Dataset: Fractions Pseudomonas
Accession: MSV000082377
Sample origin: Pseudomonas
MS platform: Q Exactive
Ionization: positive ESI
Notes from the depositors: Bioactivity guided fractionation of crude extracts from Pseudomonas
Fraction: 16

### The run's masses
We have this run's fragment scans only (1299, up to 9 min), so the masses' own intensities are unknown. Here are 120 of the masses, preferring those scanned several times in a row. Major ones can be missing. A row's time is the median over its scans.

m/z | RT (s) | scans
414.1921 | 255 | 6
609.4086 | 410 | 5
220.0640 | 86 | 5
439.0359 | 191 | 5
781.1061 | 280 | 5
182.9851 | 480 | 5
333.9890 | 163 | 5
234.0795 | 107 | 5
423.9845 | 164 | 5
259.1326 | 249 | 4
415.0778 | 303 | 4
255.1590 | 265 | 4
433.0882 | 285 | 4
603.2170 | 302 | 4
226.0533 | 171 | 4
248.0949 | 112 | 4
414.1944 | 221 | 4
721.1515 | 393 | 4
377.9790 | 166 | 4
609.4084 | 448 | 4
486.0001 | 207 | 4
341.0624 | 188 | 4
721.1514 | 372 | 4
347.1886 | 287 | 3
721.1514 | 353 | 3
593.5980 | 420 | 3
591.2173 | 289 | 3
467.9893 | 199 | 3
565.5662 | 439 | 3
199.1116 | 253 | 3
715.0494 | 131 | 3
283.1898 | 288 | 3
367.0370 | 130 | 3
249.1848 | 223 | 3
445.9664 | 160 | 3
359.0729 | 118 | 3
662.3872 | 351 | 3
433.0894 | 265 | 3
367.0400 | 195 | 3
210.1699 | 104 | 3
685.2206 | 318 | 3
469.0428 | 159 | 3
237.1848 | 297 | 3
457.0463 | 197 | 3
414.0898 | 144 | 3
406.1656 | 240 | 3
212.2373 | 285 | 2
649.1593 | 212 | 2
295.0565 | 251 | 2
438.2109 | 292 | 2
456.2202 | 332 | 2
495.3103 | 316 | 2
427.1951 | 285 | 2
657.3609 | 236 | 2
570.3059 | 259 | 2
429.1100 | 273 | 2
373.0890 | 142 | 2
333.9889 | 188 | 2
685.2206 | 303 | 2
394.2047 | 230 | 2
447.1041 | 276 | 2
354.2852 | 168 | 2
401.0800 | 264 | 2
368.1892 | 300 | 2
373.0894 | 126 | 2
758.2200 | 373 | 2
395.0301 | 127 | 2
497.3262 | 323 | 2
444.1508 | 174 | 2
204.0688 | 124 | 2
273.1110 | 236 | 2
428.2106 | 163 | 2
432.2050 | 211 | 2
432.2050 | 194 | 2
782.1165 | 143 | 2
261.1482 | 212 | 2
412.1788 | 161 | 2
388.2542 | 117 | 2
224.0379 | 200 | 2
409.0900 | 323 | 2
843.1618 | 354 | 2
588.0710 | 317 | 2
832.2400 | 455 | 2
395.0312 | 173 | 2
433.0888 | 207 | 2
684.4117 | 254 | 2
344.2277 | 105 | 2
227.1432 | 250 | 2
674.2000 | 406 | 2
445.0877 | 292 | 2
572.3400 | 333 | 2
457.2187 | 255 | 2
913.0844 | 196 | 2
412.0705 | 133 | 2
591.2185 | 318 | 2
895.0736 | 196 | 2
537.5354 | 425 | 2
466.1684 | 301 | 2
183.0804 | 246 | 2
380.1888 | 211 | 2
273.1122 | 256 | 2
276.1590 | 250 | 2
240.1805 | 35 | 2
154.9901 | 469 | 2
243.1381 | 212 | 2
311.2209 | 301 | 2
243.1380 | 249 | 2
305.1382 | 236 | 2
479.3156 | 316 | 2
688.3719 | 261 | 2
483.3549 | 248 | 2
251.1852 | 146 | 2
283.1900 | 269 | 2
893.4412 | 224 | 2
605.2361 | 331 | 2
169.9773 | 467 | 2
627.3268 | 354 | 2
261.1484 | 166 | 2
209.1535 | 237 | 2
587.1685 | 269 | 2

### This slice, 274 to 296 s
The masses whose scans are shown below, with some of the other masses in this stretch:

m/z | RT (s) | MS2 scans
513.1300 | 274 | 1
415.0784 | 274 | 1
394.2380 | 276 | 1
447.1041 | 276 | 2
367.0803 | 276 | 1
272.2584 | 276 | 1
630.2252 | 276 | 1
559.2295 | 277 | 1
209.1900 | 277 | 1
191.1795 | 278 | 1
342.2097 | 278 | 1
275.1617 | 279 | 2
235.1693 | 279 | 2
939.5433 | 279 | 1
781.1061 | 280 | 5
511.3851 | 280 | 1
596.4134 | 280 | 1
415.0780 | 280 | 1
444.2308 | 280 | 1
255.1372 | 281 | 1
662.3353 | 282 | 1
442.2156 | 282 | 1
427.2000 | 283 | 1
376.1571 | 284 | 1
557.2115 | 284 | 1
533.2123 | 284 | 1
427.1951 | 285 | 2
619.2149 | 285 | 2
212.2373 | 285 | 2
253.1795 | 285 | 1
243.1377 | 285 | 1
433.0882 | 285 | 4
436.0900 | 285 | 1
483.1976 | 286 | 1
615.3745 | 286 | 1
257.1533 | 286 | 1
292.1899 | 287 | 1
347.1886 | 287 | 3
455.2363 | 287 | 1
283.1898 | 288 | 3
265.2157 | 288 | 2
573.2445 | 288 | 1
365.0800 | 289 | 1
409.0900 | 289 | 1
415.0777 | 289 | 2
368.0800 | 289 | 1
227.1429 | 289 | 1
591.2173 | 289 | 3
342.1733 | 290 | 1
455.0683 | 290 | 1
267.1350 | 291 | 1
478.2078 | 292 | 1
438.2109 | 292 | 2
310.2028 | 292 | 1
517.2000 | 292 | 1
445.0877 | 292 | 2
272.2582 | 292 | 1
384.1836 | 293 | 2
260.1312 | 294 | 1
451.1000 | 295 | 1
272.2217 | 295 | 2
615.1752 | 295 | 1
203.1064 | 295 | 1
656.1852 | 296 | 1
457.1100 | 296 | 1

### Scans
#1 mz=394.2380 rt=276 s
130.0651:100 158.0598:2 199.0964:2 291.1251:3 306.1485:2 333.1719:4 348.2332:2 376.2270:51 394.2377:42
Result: Assigned product ions: 376.2270 C25H30NO2+, 130.0651 C9H8N+. Ion C25H32NO3+, likely [M+H]+ of C25H31NO3; structure open. Confidence 0.95.

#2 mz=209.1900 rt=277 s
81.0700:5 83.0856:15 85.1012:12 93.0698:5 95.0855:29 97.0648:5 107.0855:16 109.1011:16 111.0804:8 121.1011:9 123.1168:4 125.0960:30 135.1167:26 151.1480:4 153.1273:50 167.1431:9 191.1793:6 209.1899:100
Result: The ion is C14H25O+. Confidence 1.00.

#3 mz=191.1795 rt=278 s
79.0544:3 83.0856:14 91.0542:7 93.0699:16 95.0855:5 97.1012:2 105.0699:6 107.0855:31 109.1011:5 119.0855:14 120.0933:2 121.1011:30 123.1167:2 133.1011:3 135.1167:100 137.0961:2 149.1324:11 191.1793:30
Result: Assigned ions: 135.1167 C10H15+, 107.0855 C8H11+. The ion is C14H23+. Confidence 1.00.

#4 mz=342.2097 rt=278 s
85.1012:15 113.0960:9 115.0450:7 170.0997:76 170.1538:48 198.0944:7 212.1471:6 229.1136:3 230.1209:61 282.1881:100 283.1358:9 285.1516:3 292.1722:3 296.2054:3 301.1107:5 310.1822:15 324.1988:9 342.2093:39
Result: Ion C18H32NO3S+, likely [M+H]+ of C18H31NO3S; structure open. Confidence 0.86.

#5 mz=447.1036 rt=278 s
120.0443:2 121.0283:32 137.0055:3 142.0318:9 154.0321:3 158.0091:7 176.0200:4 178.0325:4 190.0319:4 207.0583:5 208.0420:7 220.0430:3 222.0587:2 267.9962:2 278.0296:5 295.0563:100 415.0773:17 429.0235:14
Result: Mass differences fit CH4O to 415.0773. Ranked ion formulas (unconfirmed): C21H23N2O5S2+ 0.29. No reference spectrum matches.

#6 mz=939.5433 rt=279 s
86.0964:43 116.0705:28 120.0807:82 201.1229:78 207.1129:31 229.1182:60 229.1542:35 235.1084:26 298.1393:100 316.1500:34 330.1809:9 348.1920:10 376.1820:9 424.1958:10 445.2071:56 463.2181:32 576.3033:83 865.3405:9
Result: Low-mass fragments fit 120.0807 C8H10N+, 116.0705 C5H10NO2+, 86.0964 C5H12N+. Often a marker: 120.0807 (phenylalanine immonium), 86.0964 (leucine or isoleucine immonium); isomers are possible. No confident formula. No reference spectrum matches.

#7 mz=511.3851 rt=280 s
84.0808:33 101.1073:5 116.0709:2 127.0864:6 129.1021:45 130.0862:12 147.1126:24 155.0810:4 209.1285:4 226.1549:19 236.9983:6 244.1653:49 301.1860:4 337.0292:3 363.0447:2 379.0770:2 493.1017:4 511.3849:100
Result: Assigned ions: 244.1653 C11H22N3O3+, 129.1021 C6H13N2O+. Tentative composition C27H51N4O5+. Confidence 0.87. Class: Carboxylic acids and derivatives.

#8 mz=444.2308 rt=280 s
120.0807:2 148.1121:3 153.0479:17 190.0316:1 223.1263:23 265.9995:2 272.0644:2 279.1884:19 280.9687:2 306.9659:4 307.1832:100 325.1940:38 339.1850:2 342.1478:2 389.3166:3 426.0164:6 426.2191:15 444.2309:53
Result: Mass differences fit H2O to 426.2191. Ranked ion formulas (unconfirmed): C24H34N3O3S+ 0.30. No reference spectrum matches.

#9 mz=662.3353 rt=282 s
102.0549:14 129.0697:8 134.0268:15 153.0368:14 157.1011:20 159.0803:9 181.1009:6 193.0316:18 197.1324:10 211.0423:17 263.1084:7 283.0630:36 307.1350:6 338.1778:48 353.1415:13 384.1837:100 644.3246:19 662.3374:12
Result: Mass differences fit H2O to 644.3246. Low-mass fragments fit 157.1011 C12H13+, 129.0697 C10H9+, 102.0549 C4H8NO2+. Ranked ion formulas (unconfirmed): C35H52NO9S+ 0.24. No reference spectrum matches.

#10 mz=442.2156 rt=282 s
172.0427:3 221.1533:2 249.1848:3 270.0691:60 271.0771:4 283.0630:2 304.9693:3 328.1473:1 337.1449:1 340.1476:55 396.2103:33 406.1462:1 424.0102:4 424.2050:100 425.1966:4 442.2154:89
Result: Fragments: 424.2050 C24H30N3O2S+, 396.2103 C23H30N3OS+, 340.1476 C19H22N3OS+, 270.0691 C14H12N3OS+. Ion C24H32N3O3S+, likely [M+H]+ of C24H31N3O3S; structure open. Confidence 0.72.
Structure candidates for C24H31N3O3S [M+H]+, most likely first: Cc1nc(C(=O)Nc2cc3sc(C4CCC(C(C)C)CC4)nc3cc2C(C)(C)O)co1: 0.17; O=C(C1CCOCC1)N1CCC(O)(c2csc(CN3CCc4ccccc4C3)n2)CC1: 0.05; other: 0.78

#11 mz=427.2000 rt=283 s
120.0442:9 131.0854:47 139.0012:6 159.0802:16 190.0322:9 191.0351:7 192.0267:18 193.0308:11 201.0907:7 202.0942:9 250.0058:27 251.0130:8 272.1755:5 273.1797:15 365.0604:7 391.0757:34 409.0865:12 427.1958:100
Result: Low-mass fragments fit 131.0854 C10H11+. No confident formula. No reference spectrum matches.

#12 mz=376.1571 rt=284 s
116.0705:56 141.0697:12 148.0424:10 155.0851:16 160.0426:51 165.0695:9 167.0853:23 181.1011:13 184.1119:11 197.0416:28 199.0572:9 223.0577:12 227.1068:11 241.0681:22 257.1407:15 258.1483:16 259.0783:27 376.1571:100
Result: Ranked ion formulas (unconfirmed): C20H26NO4S+ 0.80. If right, neutral C20H25NO4S, [M+H]+. If C20H26NO4S+: peaks explained: 160.0426 C6H10NO2S+, 116.0705 C5H10NO2+. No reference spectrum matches.

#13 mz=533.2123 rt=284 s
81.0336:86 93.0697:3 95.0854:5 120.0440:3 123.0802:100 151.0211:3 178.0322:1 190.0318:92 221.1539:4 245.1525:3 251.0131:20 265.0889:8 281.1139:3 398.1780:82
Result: Low-mass fragments fit 123.0802 C8H11O+, 95.0854 C7H11+, 81.0336 C5H5O+. No confident formula. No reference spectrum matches.

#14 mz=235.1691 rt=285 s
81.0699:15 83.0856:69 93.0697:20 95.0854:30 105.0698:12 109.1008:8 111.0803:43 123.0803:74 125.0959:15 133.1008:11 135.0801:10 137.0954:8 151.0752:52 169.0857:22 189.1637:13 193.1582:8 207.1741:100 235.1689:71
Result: Assigned product ions: 207.1741 C14H23O+, 123.0803 C8H11O+. The ion is C15H23O2+. Confidence 1.00.

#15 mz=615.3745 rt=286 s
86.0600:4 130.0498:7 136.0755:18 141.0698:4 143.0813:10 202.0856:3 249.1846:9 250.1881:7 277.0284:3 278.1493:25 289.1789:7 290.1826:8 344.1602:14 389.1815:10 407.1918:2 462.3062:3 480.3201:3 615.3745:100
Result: Low-mass fragments fit 143.0813 C6H11N2O2+, 141.0698 C11H9+, 136.0755 C8H10NO+, 130.0498 C5H8NO3+, 86.0600 C4H8NO+. Often a marker: 136.0755 (tyrosine immonium); isomers are possible. Ranked ion formulas (unconfirmed): C33H51N4O7+ 0.13. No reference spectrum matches.

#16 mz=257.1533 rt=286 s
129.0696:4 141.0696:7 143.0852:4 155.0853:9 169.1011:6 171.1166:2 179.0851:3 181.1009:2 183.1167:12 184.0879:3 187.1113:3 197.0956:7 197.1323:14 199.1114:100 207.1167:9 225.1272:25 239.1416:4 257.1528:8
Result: Fragments: 225.1272 C16H17O+, 199.1114 C14H15O+. The ion is C17H21O2+. Confidence 0.99.

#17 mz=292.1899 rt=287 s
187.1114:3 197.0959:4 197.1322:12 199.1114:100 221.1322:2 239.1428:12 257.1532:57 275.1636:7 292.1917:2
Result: Fragments: 257.1532 C17H21O2+, 199.1114 C14H15O+. Ion C17H26NO3+, likely [M+NH4]+ of C17H22O3; structure open. Confidence 0.99.

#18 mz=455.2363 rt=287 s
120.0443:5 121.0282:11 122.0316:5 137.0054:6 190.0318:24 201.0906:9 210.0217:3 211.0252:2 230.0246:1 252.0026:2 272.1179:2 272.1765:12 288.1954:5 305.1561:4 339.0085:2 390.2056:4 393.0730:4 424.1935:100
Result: Mass differences fit CH5N to 424.1935. Ranked ion formulas (unconfirmed): C26H35N2O3S+ 0.68. If right, neutral C26H34N2O3S, [M+H]+. If C26H35N2O3S+: assigned ions: 424.1935 C25H30NO3S+, 190.0318 C10H8NOS+. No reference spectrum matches.

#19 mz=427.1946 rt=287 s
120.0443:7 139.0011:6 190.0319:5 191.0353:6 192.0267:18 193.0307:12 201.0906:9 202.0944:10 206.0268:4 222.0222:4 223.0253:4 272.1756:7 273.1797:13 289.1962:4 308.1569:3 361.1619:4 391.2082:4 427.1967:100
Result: No confident formula. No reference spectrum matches.

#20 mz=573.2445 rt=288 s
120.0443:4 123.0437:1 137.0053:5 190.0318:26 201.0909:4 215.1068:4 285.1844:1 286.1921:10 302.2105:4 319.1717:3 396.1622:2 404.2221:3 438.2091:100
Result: Ranked ion formulas (unconfirmed): C30H41N2O5S2+ 0.20. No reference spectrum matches.

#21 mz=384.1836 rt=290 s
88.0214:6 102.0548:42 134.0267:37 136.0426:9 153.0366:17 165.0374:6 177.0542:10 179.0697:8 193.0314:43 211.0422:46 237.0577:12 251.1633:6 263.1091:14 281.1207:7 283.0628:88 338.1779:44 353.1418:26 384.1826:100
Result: Fragments: 283.0628 C13H15O5S+, 211.0422 C10H11O3S+. Tentative composition C19H30NO5S+. Confidence 0.65.

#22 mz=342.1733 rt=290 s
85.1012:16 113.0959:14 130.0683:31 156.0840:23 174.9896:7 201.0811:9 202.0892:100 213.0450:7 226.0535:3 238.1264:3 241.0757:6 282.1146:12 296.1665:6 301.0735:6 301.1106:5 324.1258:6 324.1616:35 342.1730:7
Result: Peaks explained: 324.1616 C17H26NO3S+, 202.0892 C9H16NO2S+. Tentative composition C17H28NO4S+. Confidence 0.73.

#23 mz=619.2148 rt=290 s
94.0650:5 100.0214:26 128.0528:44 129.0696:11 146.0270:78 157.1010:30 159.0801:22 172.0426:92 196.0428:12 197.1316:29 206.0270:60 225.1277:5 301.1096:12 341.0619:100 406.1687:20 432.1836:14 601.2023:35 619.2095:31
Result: Mass differences fit H2O to 601.2023. Low-mass fragments fit 157.1010 C12H13+, 129.0696 C10H9+, 94.0650 C6H8N+. Ranked ion formulas (unconfirmed): C30H39N2O8S2+ 0.23. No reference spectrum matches.

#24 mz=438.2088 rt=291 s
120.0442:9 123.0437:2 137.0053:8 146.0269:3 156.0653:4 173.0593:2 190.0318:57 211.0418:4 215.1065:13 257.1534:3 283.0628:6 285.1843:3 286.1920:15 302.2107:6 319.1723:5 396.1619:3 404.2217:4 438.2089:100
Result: Low-mass fragments fit 156.0653 C7H10NO3+. Ranked ion formulas (unconfirmed): C26H32NO3S+ 0.18. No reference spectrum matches.

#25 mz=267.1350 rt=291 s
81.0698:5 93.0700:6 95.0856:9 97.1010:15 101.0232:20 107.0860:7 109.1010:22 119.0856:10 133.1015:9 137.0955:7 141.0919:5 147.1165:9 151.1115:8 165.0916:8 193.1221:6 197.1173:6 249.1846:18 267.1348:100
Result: The ion is C16H20NaO2+. Another ion of the same compound would help confirm this. Confidence 0.95.

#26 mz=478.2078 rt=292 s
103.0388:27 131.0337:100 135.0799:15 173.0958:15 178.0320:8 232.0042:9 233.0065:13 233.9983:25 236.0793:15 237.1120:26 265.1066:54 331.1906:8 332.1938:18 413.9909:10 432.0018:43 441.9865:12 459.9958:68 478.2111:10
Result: Low-mass fragments fit 135.0799 C9H11O+, 131.0337 C5H7O4+, 103.0388 C4H7O3+. No confident formula. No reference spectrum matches.

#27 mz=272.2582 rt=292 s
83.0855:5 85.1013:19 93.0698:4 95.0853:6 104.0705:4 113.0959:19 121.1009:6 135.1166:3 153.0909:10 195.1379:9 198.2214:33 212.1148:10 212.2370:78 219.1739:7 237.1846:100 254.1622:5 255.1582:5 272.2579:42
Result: Mass differences fit C2H4O2 to 212.2370. Fragment formulas: 212.2370 C14H30N+, 198.2214 C13H28N+, 113.0959 C7H13O+, 85.1013 C6H13+. Ion C16H34NO2+, likely [M+H]+ of C16H33NO2; structure open. Confidence 0.75.

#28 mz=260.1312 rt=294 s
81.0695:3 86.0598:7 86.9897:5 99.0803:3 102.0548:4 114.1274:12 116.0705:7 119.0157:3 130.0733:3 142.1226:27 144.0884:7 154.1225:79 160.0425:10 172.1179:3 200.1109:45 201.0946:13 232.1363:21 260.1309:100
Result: Mass differences fit CO to 232.1363, C2H4O2 to 200.1109. Fragment formulas: 200.1109 C10H18NOS+, 154.1225 C9H16NO+, 142.1226 C8H16NO+. Ion C12H22NO3S+, likely [M+H]+ of C12H21NO3S; structure open. Confidence 0.81.

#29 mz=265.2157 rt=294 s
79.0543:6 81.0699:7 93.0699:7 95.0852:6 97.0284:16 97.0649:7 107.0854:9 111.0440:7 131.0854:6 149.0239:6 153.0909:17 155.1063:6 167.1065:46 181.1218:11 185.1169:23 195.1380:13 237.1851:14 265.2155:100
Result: Assigned ions: 167.1065 C10H15O2+, 153.0909 C9H13O2+, 97.0284 C5H5O2+. The ion is C17H29O2+. Confidence 0.98.

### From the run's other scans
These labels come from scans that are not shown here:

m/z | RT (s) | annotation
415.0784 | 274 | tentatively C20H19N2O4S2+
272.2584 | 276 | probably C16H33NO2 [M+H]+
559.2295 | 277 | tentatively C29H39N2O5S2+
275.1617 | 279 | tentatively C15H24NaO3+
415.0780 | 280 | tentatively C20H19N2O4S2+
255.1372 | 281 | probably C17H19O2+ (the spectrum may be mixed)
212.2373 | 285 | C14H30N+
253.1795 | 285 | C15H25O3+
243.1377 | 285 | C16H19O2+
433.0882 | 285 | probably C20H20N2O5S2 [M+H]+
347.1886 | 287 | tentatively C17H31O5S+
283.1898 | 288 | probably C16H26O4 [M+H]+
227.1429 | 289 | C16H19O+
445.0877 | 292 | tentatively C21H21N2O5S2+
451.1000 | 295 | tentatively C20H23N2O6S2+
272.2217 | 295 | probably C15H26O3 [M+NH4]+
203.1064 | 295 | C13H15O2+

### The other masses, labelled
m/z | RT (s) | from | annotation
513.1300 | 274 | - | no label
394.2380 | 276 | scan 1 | probably C25H31NO3 [M+H]+
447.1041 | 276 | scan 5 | no label
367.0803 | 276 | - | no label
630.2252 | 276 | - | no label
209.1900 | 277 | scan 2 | C14H25O+
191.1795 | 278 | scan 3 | C14H23+
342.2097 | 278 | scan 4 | probably C18H31NO3S [M+H]+
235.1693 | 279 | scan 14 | C15H23O2+
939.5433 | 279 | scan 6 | no label
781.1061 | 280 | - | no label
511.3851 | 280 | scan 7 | tentatively C27H51N4O5+
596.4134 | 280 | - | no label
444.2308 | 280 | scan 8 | no label
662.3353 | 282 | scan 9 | no label
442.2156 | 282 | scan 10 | probably C24H31N3O3S [M+H]+
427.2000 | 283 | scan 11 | no label
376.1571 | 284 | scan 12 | no label
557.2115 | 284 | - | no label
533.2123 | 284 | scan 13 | no label
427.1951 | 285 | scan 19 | no label
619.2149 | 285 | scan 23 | no label
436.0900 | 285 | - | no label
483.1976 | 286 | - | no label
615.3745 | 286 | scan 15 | no label
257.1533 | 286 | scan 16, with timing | probably [M+H-H2O]+ of the molecule that gives 292.1899 (C17H22O3)
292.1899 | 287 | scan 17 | probably C17H22O3 [M+NH4]+
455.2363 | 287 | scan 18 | no label
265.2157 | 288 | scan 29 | C17H29O2+
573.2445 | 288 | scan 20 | no label
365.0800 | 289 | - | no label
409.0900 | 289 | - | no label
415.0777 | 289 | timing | probably [M+H-H2O]+ of the molecule that gives 433.0882 (C20H20N2O5S2)
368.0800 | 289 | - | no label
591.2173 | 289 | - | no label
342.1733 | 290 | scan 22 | tentatively C17H28NO4S+
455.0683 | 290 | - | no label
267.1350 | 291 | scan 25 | probably C16H20NaO2+
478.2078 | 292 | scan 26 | no label
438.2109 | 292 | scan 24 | no label
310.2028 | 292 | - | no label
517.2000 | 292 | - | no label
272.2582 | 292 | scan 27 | probably C16H33NO2 [M+H]+
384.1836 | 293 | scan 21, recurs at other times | tentatively C19H30NO5S+ (perhaps background, or a peak's tail)
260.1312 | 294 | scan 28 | probably C12H21NO3S [M+H]+
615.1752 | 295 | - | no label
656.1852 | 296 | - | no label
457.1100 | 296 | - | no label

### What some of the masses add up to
- At 285 s, 2 masses probably come from one molecule, C20H20N2O5S2: 433.0882 [M+H]+ and 415.0777 [M+H-H2O]+.
- At 287 s, 2 masses probably come from one molecule, C17H22O3: 292.1899 [M+NH4]+ and 257.1533 [M+H-H2O]+.